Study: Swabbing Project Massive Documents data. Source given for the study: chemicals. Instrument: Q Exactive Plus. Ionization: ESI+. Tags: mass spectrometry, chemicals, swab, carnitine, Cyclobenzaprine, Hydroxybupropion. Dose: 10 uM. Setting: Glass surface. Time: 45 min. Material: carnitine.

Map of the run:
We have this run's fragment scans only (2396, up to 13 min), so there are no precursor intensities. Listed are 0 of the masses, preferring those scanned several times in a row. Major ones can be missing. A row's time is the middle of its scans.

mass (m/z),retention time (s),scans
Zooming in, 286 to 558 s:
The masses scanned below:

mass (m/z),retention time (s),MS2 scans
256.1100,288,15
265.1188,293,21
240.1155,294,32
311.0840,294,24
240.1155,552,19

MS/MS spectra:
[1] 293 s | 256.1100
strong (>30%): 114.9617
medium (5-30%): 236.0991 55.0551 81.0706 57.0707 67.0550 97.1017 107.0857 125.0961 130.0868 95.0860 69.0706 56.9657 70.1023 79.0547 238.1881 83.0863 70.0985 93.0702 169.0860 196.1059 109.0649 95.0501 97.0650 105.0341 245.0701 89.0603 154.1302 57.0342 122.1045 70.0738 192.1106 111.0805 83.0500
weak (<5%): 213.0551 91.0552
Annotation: Tentative composition C13H19ClNO2+. A better scan would help confirm this. Some main peaks are unassigned, so the spectrum may be mixed.

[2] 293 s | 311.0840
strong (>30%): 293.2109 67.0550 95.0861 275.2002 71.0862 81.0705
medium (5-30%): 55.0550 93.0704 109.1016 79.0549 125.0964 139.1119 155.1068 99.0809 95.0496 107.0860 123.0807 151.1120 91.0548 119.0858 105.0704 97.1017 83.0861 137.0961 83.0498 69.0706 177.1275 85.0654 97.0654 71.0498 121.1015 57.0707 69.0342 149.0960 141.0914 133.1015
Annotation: Tentative composition C12H15N4O4S+. A better scan would help confirm this. (p = 0.63).
Structure candidates for C12H14N4O4S [M+H]+, most likely first:
Sulfadimethoxine, COc1cc(NS(=O)(=O)c2ccc(N)cc2)nc(OC)n1, p=0.24
Sulfadoxine, COc1ncnc(NS(=O)(=O)c2ccc(N)cc2)c1OC, p=0.05
something else, p=0.71
Peak assignments:
m/z 177.1275 C10H15N3+•
m/z 155.1068 C9H15O2+
m/z 151.1120 C10H15O+
m/z 149.0960 C10H13O+
m/z 141.0914 C8H13O2+
m/z 139.1119 C9H15O+
m/z 137.0961 C9H13O+
m/z 133.1015 C10H13+
m/z 125.0964 C8H13O+
m/z 123.0807 C8H11O+
m/z 119.0858 C9H11+
m/z 109.1016 C8H13+
m/z 107.0860 C8H11+
m/z 105.0704 C8H9+
m/z 99.0809 C6H11O+
m/z 97.0654 C6H9O+
m/z 95.0861 C7H11+
m/z 95.0496 C6H7O+
m/z 93.0704 C7H9+
m/z 91.0548 C7H7+
m/z 85.0654 C5H9O+
m/z 83.0861 C6H11+
m/z 83.0498 C5H7O+
m/z 81.0705 C6H9+
m/z 79.0549 C6H7+
m/z 71.0862 C5H11+
m/z 71.0498 C4H7O+
m/z 69.0706 C5H9+
m/z 69.0342 C4H5O+
m/z 67.0550 C5H7+
m/z 57.0707 C4H9+
m/z 55.0550 C4H7+

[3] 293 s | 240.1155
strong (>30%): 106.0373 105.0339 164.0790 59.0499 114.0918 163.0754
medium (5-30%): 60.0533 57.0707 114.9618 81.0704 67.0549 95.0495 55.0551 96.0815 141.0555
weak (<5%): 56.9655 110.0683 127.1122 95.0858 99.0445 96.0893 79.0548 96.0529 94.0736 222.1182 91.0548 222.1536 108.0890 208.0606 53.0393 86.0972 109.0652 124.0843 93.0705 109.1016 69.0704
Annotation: By mass alone: 96.0815 C6H10N+, 81.0704 C6H9+, 67.0549 C5H7+, 59.0499 C3H7O+, 57.0707 C4H9+, 55.0551 C4H7+.

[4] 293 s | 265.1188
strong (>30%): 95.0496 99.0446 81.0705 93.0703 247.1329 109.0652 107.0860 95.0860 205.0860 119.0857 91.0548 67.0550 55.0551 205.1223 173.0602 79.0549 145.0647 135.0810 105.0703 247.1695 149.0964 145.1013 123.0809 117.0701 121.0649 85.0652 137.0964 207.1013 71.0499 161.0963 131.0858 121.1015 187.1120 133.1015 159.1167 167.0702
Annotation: Likely Phenylacetylglutamine, NC(=O)CCC(NC(=O)Cc1ccccc1)C(=O)O (C13H16N2O4, [M+H]+). (p = 0.75). Class: Carboxylic acids and derivatives. A better scan would help confirm this.
Structure candidates for C13H16N2O4 [M+H]+, most likely first:
Phenylacetylglutamine, NC(=O)CCC(NC(=O)Cc1ccccc1)C(=O)O, p=0.75
something else, p=0.25
Peak assignments:
m/z 207.1013 C12H15O3+
m/z 205.0860 C12H13O3+
m/z 173.0602 C11H9O2+
m/z 167.0702 C9H11O3+
m/z 161.0963 C11H13O+
m/z 159.1167 C12H15+
m/z 149.0964 C10H13O+
m/z 145.1013 C11H13+
m/z 145.0647 C10H9O+
m/z 137.0964 C9H13O+
m/z 135.0810 C9H11O+
m/z 133.1015 C10H13+
m/z 131.0858 C10H11+
m/z 123.0809 C8H11O+
m/z 121.0649 C8H9O+ (piece *C(=O)Cc1ccccc1)
m/z 119.0857 C9H11+
m/z 117.0701 C9H9+
m/z 109.0652 C7H9O+
m/z 107.0860 C8H11+
m/z 105.0703 C8H9+
m/z 99.0446 C5H7O2+
m/z 95.0860 C7H11+
m/z 95.0496 C6H7O+
m/z 93.0703 C7H9+ (piece *Cc1ccccc1)
m/z 91.0548 C7H7+ benzyl/tropylium
m/z 85.0652 C5H9O+
m/z 81.0705 C6H9+
m/z 79.0549 C6H7+ (piece *c1ccccc1)
m/z 71.0499 C4H7O+
m/z 67.0550 C5H7+
m/z 55.0551 C4H7+

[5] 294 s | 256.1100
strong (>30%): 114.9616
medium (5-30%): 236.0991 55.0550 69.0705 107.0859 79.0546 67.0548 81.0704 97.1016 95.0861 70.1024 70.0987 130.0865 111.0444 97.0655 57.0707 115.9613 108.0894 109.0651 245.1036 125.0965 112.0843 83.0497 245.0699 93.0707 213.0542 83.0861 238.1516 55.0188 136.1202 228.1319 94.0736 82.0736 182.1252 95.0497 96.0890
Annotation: Tentative composition C13H19ClNO2+. A better scan would help confirm this.

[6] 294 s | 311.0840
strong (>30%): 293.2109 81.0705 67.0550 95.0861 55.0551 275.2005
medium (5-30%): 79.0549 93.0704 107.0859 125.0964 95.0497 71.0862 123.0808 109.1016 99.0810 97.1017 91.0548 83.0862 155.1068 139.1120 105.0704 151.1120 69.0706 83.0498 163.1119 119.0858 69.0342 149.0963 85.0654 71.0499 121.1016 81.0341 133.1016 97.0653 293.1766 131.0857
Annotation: Tentative composition C12H15N4O4S+. A better scan would help confirm this. (p = 0.69).
Peak assignments:
m/z 155.1068 C9H15O2+
m/z 151.1120 C10H15O+
m/z 149.0963 C10H13O+
m/z 139.1120 C9H15O+
m/z 133.1016 C10H13+
m/z 131.0857 C10H11+
m/z 125.0964 C8H13O+
m/z 123.0808 C8H11O+
m/z 119.0858 C9H11+
m/z 109.1016 C8H13+
m/z 107.0859 C8H11+
m/z 105.0704 C8H9+
m/z 99.0810 C6H11O+
m/z 97.0653 C6H9O+
m/z 95.0861 C7H11+
m/z 95.0497 C6H7O+
m/z 93.0704 C7H9+
m/z 91.0548 C7H7+
m/z 85.0654 C5H9O+
m/z 83.0862 C6H11+
m/z 83.0498 C5H7O+
m/z 81.0705 C6H9+
m/z 81.0341 C5H5O+
m/z 79.0549 C6H7+
m/z 71.0862 C5H11+
m/z 71.0499 C4H7O+
m/z 69.0706 C5H9+
m/z 69.0342 C4H5O+
m/z 67.0550 C5H7+
m/z 55.0551 C4H7+

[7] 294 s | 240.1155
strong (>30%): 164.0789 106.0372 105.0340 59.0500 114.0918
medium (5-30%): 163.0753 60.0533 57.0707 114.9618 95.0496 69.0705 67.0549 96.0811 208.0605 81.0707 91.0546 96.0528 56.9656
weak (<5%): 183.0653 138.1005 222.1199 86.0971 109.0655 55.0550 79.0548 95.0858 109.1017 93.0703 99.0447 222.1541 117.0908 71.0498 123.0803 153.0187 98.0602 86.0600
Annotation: By mass alone: 96.0811 C6H10N+, 91.0546 C7H7+, 81.0707 C6H9+, 69.0705 C5H9+, 67.0549 C5H7+, 59.0500 C3H7O+, 57.0707 C4H9+.

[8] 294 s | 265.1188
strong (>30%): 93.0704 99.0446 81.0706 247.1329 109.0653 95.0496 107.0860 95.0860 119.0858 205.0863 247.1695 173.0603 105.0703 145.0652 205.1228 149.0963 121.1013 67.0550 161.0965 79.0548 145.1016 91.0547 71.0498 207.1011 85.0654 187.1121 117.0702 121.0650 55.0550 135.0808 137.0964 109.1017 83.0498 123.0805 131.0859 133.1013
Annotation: Likely Phenylacetylglutamine, NC(=O)CCC(NC(=O)Cc1ccccc1)C(=O)O (C13H16N2O4, [M+H]+). A better scan would help confirm this. (p = 0.73).
Structure candidates for C13H16N2O4 [M+H]+, most likely first:
Phenylacetylglutamine, NC(=O)CCC(NC(=O)Cc1ccccc1)C(=O)O, p=0.73
2-amino-5-oxo-5-[(2-phenylacetyl)amino]pentanoic acid, NC(CCC(=O)NC(=O)Cc1ccccc1)C(=O)O, p=0.03
something else, p=0.24
Peak assignments:
m/z 207.1011 C12H15O3+
m/z 205.0863 C12H13O3+
m/z 173.0603 C11H9O2+
m/z 161.0965 C11H13O+
m/z 149.0963 C10H13O+
m/z 145.1016 C11H13+
m/z 145.0652 C10H9O+
m/z 137.0964 C9H13O+
m/z 135.0808 C9H11O+
m/z 133.1013 C10H13+
m/z 131.0859 C10H11+
m/z 123.0805 C8H11O+
m/z 121.0650 C8H9O+ (piece *C(=O)Cc1ccccc1)
m/z 119.0858 C9H11+
m/z 117.0702 C9H9+
m/z 109.1017 C8H13+
m/z 109.0653 C7H9O+
m/z 107.0860 C8H11+
m/z 105.0703 C8H9+
m/z 99.0446 C5H7O2+
m/z 95.0860 C7H11+
m/z 95.0496 C6H7O+
m/z 93.0704 C7H9+ (piece *Cc1ccccc1)
m/z 91.0547 C7H7+ benzyl/tropylium
m/z 85.0654 C5H9O+
m/z 83.0498 C5H7O+
m/z 81.0706 C6H9+
m/z 79.0548 C6H7+ (piece *c1ccccc1)
m/z 71.0498 C4H7O+
m/z 67.0550 C5H7+
m/z 55.0550 C4H7+

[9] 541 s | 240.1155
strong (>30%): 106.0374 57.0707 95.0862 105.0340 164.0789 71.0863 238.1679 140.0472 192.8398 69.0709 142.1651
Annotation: Tentative composition C13H19ClNO+. A better scan would help confirm this. (p = 0.72).
Peak assignments:
m/z 105.0340 C7H5O+
m/z 95.0862 C7H11+
m/z 71.0863 C5H11+
m/z 69.0709 C5H9+
m/z 57.0707 C4H9+

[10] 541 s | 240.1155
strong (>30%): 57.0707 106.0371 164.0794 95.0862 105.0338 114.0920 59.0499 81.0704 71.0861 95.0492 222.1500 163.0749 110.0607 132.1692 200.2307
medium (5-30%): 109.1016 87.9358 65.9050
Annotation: Tentative composition C13H19ClNO+. A better scan would help confirm this. (p = 0.72).
Peak assignments:
m/z 114.0920 C6H12NO+
m/z 110.0607 C6H8NO+
m/z 109.1016 C8H13+
m/z 105.0338 C7H5O+
m/z 95.0862 C7H11+
m/z 95.0492 C6H7O+
m/z 81.0704 C6H9+
m/z 71.0861 C5H11+
m/z 59.0499 C3H7O+
m/z 57.0707 C4H9+

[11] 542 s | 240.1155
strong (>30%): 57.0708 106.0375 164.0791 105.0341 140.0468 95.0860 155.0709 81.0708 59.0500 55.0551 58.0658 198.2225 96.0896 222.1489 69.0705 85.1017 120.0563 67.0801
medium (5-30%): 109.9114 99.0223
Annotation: Tentative composition C13H19ClNO+. A better scan would help confirm this. (p = 0.72).
Peak assignments:
m/z 120.0563 C8H8O+•
m/z 105.0341 C7H5O+
m/z 95.0860 C7H11+
m/z 85.1017 C6H13+
m/z 81.0708 C6H9+
m/z 69.0705 C5H9+
m/z 59.0500 C3H7O+
m/z 58.0658 C3H8N+
m/z 57.0708 C4H9+
m/z 55.0551 C4H7+

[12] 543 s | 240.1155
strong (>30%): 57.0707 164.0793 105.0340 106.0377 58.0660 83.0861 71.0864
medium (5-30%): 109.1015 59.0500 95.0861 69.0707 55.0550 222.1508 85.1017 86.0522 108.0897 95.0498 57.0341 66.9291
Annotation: Tentative composition C13H19ClNO+. A better scan would help confirm this. (p = 0.72).
Peak assignments:
m/z 109.1015 C8H13+
m/z 105.0340 C7H5O+
m/z 95.0861 C7H11+
m/z 95.0498 C6H7O+
m/z 85.1017 C6H13+
m/z 83.0861 C6H11+
m/z 71.0864 C5H11+
m/z 69.0707 C5H9+
m/z 59.0500 C3H7O+
m/z 58.0660 C3H8N+
m/z 57.0707 C4H9+
m/z 57.0341 C3H5O+
m/z 55.0550 C4H7+

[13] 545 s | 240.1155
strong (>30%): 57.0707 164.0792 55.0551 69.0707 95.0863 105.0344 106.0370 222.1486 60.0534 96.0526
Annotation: Tentative composition C13H19ClNO+. A better scan would help confirm this. (p = 0.72).
Peak assignments:
m/z 105.0344 C7H5O+
m/z 95.0863 C7H11+
m/z 69.0707 C5H9+
m/z 57.0707 C4H9+
m/z 55.0551 C4H7+

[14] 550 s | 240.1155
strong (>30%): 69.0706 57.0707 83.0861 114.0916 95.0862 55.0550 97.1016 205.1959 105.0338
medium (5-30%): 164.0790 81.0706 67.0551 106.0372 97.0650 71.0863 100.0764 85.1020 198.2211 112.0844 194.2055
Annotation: Tentative composition C13H19ClNO+. A better scan would help confirm this. (p = 0.74).
Peak assignments:
m/z 114.0916 C6H12NO+
m/z 105.0338 C7H5O+
m/z 100.0764 C5H10NO+
m/z 97.1016 C7H13+
m/z 97.0650 C6H9O+
m/z 95.0862 C7H11+
m/z 85.1020 C6H13+
m/z 83.0861 C6H11+
m/z 81.0706 C6H9+
m/z 71.0863 C5H11+
m/z 69.0706 C5H9+
m/z 67.0551 C5H7+
m/z 57.0707 C4H9+
m/z 55.0550 C4H7+

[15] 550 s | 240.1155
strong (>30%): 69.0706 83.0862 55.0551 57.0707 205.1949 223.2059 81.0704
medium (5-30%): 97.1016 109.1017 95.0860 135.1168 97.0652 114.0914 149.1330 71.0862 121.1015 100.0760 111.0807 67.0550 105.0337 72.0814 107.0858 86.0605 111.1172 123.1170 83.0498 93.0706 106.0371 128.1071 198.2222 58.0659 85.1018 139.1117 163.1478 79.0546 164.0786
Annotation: Tentative composition C13H19ClNO+. (p = 0.53).
Peak assignments:
m/z 163.1478 C12H19+
m/z 149.1330 C11H17+
m/z 139.1117 C9H15O+
m/z 135.1168 C10H15+
m/z 128.1071 C7H14NO+
m/z 123.1170 C9H15+
m/z 114.0914 C6H12NO+
m/z 111.1172 C8H15+
m/z 111.0807 C7H11O+
m/z 109.1017 C8H13+
m/z 107.0858 C8H11+
m/z 105.0337 C7H5O+
m/z 100.0760 C5H10NO+
m/z 97.1016 C7H13+
m/z 97.0652 C6H9O+
m/z 95.0860 C7H11+
m/z 93.0706 C7H9+
m/z 86.0605 C4H8NO+
m/z 85.1018 C6H13+
m/z 83.0862 C6H11+
m/z 83.0498 C5H7O+
m/z 81.0704 C6H9+
m/z 79.0546 C6H7+
m/z 72.0814 C4H10N+
m/z 71.0862 C5H11+
m/z 69.0706 C5H9+
m/z 67.0550 C5H7+
m/z 58.0659 C3H8N+
m/z 57.0707 C4H9+
m/z 55.0551 C4H7+

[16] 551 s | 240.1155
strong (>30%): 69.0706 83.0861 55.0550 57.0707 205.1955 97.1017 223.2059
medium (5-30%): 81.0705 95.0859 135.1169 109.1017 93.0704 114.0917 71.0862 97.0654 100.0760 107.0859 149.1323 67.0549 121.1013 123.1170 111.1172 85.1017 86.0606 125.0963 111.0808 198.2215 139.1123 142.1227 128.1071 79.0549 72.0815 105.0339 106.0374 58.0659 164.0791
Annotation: Tentative composition C13H19ClNO+. (p = 0.53).
Peak assignments:
m/z 149.1323 C11H17+
m/z 142.1227 C8H16NO+
m/z 139.1123 C9H15O+
m/z 135.1169 C10H15+
m/z 128.1071 C7H14NO+
m/z 125.0963 C8H13O+
m/z 123.1170 C9H15+
m/z 114.0917 C6H12NO+
m/z 111.1172 C8H15+
m/z 111.0808 C7H11O+
m/z 109.1017 C8H13+
m/z 107.0859 C8H11+
m/z 105.0339 C7H5O+
m/z 100.0760 C5H10NO+
m/z 97.1017 C7H13+
m/z 97.0654 C6H9O+
m/z 95.0859 C7H11+
m/z 93.0704 C7H9+
m/z 86.0606 C4H8NO+
m/z 85.1017 C6H13+
m/z 83.0861 C6H11+
m/z 81.0705 C6H9+
m/z 79.0549 C6H7+
m/z 72.0815 C4H10N+
m/z 71.0862 C5H11+
m/z 69.0706 C5H9+
m/z 67.0549 C5H7+
m/z 58.0659 C3H8N+
m/z 57.0707 C4H9+
m/z 55.0550 C4H7+

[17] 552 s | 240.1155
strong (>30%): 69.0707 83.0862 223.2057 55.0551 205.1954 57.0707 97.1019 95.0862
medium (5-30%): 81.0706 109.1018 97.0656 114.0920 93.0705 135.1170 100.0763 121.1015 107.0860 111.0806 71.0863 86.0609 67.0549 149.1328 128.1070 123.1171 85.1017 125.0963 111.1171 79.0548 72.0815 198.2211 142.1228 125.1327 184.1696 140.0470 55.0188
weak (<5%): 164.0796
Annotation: Tentative composition C13H19ClNO+. (p = 0.53).
Peak assignments:
m/z 149.1328 C11H17+
m/z 142.1228 C8H16NO+
m/z 135.1170 C10H15+
m/z 128.1070 C7H14NO+
m/z 125.1327 C9H17+
m/z 125.0963 C8H13O+
m/z 123.1171 C9H15+
m/z 114.0920 C6H12NO+
m/z 111.1171 C8H15+
m/z 111.0806 C7H11O+
m/z 109.1018 C8H13+
m/z 107.0860 C8H11+
m/z 100.0763 C5H10NO+
m/z 97.1019 C7H13+
m/z 97.0656 C6H9O+
m/z 95.0862 C7H11+
m/z 93.0705 C7H9+
m/z 86.0609 C4H8NO+
m/z 85.1017 C6H13+
m/z 83.0862 C6H11+
m/z 81.0706 C6H9+
m/z 79.0548 C6H7+
m/z 72.0815 C4H10N+
m/z 71.0863 C5H11+
m/z 69.0707 C5H9+
m/z 67.0549 C5H7+
m/z 57.0707 C4H9+
m/z 55.0551 C4H7+
m/z 55.0188 C3H3O+

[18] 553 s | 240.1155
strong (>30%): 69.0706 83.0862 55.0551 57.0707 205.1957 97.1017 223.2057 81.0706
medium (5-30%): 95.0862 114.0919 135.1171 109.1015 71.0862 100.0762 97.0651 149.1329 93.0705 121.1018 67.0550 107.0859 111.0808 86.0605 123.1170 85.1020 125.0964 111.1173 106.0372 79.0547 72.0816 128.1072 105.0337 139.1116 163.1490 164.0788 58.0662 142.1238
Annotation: Tentative composition C13H19ClNO+. (p = 0.53).
Peak assignments:
m/z 163.1490 C12H19+
m/z 149.1329 C11H17+
m/z 142.1238 C8H16NO+
m/z 139.1116 C9H15O+
m/z 135.1171 C10H15+
m/z 128.1072 C7H14NO+
m/z 125.0964 C8H13O+
m/z 123.1170 C9H15+
m/z 114.0919 C6H12NO+
m/z 111.1173 C8H15+
m/z 111.0808 C7H11O+
m/z 109.1015 C8H13+
m/z 107.0859 C8H11+
m/z 105.0337 C7H5O+
m/z 100.0762 C5H10NO+
m/z 97.1017 C7H13+
m/z 97.0651 C6H9O+
m/z 95.0862 C7H11+
m/z 93.0705 C7H9+
m/z 86.0605 C4H8NO+
m/z 85.1020 C6H13+
m/z 83.0862 C6H11+
m/z 81.0706 C6H9+
m/z 79.0547 C6H7+
m/z 72.0816 C4H10N+
m/z 71.0862 C5H11+
m/z 69.0706 C5H9+
m/z 67.0550 C5H7+
m/z 58.0662 C3H8N+
m/z 57.0707 C4H9+
m/z 55.0551 C4H7+

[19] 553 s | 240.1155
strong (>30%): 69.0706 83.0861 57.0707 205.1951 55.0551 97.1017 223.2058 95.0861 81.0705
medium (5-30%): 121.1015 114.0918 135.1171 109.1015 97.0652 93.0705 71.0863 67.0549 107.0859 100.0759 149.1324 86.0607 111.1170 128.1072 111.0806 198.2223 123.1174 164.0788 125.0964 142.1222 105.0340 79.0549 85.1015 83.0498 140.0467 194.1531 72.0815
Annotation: Tentative composition C13H19ClNO+. (p = 0.53).
Peak assignments:
m/z 149.1324 C11H17+
m/z 142.1222 C8H16NO+
m/z 135.1171 C10H15+
m/z 128.1072 C7H14NO+
m/z 125.0964 C8H13O+
m/z 123.1174 C9H15+
m/z 114.0918 C6H12NO+
m/z 111.1170 C8H15+
m/z 111.0806 C7H11O+
m/z 109.1015 C8H13+
m/z 107.0859 C8H11+
m/z 105.0340 C7H5O+
m/z 100.0759 C5H10NO+
m/z 97.1017 C7H13+
m/z 97.0652 C6H9O+
m/z 95.0861 C7H11+
m/z 93.0705 C7H9+
m/z 86.0607 C4H8NO+
m/z 85.1015 C6H13+
m/z 83.0861 C6H11+
m/z 83.0498 C5H7O+
m/z 81.0705 C6H9+
m/z 79.0549 C6H7+
m/z 72.0815 C4H10N+
m/z 71.0863 C5H11+
m/z 69.0706 C5H9+
m/z 67.0549 C5H7+
m/z 57.0707 C4H9+
m/z 55.0551 C4H7+

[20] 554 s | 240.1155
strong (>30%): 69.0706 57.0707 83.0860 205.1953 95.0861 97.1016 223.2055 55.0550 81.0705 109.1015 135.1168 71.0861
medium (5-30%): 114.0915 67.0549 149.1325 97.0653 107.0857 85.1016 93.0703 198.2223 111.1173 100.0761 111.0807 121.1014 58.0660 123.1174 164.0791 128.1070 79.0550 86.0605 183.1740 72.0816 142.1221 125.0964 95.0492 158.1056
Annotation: Tentative composition C13H19ClNO+. (p = 0.53).
Peak assignments:
m/z 149.1325 C11H17+
m/z 142.1221 C8H16NO+
m/z 135.1168 C10H15+
m/z 128.1070 C7H14NO+
m/z 125.0964 C8H13O+
m/z 123.1174 C9H15+
m/z 114.0915 C6H12NO+
m/z 111.1173 C8H15+
m/z 111.0807 C7H11O+
m/z 109.1015 C8H13+
m/z 107.0857 C8H11+
m/z 100.0761 C5H10NO+
m/z 97.1016 C7H13+
m/z 97.0653 C6H9O+
m/z 95.0861 C7H11+
m/z 95.0492 C6H7O+
m/z 93.0703 C7H9+
m/z 86.0605 C4H8NO+
m/z 85.1016 C6H13+
m/z 83.0860 C6H11+
m/z 81.0705 C6H9+
m/z 79.0550 C6H7+
m/z 72.0816 C4H10N+
m/z 71.0861 C5H11+
m/z 69.0706 C5H9+
m/z 67.0549 C5H7+
m/z 58.0660 C3H8N+
m/z 57.0707 C4H9+
m/z 55.0550 C4H7+

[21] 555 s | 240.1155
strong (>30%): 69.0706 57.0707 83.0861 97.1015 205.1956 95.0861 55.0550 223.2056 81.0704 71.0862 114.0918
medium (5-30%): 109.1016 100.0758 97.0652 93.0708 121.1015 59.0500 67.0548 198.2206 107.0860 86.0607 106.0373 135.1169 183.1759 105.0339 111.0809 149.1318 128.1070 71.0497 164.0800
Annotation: Tentative composition C13H19ClNO+. (p = 0.53).
Peak assignments:
m/z 149.1318 C11H17+
m/z 135.1169 C10H15+
m/z 128.1070 C7H14NO+
m/z 114.0918 C6H12NO+
m/z 111.0809 C7H11O+
m/z 109.1016 C8H13+
m/z 107.0860 C8H11+
m/z 105.0339 C7H5O+
m/z 100.0758 C5H10NO+
m/z 97.1015 C7H13+
m/z 97.0652 C6H9O+
m/z 95.0861 C7H11+
m/z 93.0708 C7H9+
m/z 86.0607 C4H8NO+
m/z 83.0861 C6H11+
m/z 81.0704 C6H9+
m/z 71.0862 C5H11+
m/z 71.0497 C4H7O+
m/z 69.0706 C5H9+
m/z 67.0548 C5H7+
m/z 59.0500 C3H7O+
m/z 57.0707 C4H9+
m/z 55.0550 C4H7+

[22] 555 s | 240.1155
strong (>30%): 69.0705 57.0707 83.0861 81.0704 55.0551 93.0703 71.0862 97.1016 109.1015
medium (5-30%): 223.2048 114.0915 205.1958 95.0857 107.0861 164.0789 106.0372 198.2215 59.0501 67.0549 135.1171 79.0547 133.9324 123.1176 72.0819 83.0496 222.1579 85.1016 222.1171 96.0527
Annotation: Tentative composition C13H19ClNO+. (p = 0.53).
Peak assignments:
m/z 135.1171 C10H15+
m/z 123.1176 C9H15+
m/z 114.0915 C6H12NO+
m/z 109.1015 C8H13+
m/z 107.0861 C8H11+
m/z 97.1016 C7H13+
m/z 95.0857 C7H11+
m/z 93.0703 C7H9+
m/z 85.1016 C6H13+
m/z 83.0861 C6H11+
m/z 83.0496 C5H7O+
m/z 81.0704 C6H9+
m/z 79.0547 C6H7+
m/z 72.0819 C4H10N+
m/z 71.0862 C5H11+
m/z 69.0705 C5H9+
m/z 67.0549 C5H7+
m/z 59.0501 C3H7O+
m/z 57.0707 C4H9+
m/z 55.0551 C4H7+

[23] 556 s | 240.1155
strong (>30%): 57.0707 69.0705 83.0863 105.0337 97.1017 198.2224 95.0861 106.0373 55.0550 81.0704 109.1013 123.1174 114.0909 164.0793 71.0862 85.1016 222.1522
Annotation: Tentative composition C13H19ClNO+. A better scan would help confirm this. (p = 0.74).
Peak assignments:
m/z 123.1174 C9H15+
m/z 114.0909 C6H12NO+
m/z 109.1013 C8H13+
m/z 105.0337 C7H5O+
m/z 97.1017 C7H13+
m/z 95.0861 C7H11+
m/z 85.1016 C6H13+
m/z 83.0863 C6H11+
m/z 81.0704 C6H9+
m/z 71.0862 C5H11+
m/z 69.0705 C5H9+
m/z 57.0707 C4H9+
m/z 55.0550 C4H7+

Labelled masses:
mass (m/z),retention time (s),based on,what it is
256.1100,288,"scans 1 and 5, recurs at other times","tentatively C13H19ClNO2+ (the spectrum may be mixed) (perhaps background, or a peak's tail)"
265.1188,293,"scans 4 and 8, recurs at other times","likely Phenylacetylglutamine, C13H16N2O4 [M+H]+ (perhaps background, or a peak's tail)"
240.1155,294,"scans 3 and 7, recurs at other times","unassigned (perhaps background, or a peak's tail)"
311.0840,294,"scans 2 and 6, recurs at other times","tentatively C12H15N4O4S+ (perhaps background, or a peak's tail)"
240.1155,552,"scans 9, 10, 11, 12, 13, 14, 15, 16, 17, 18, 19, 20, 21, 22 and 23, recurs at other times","tentatively C13H19ClNO+ (perhaps background, or a peak's tail)"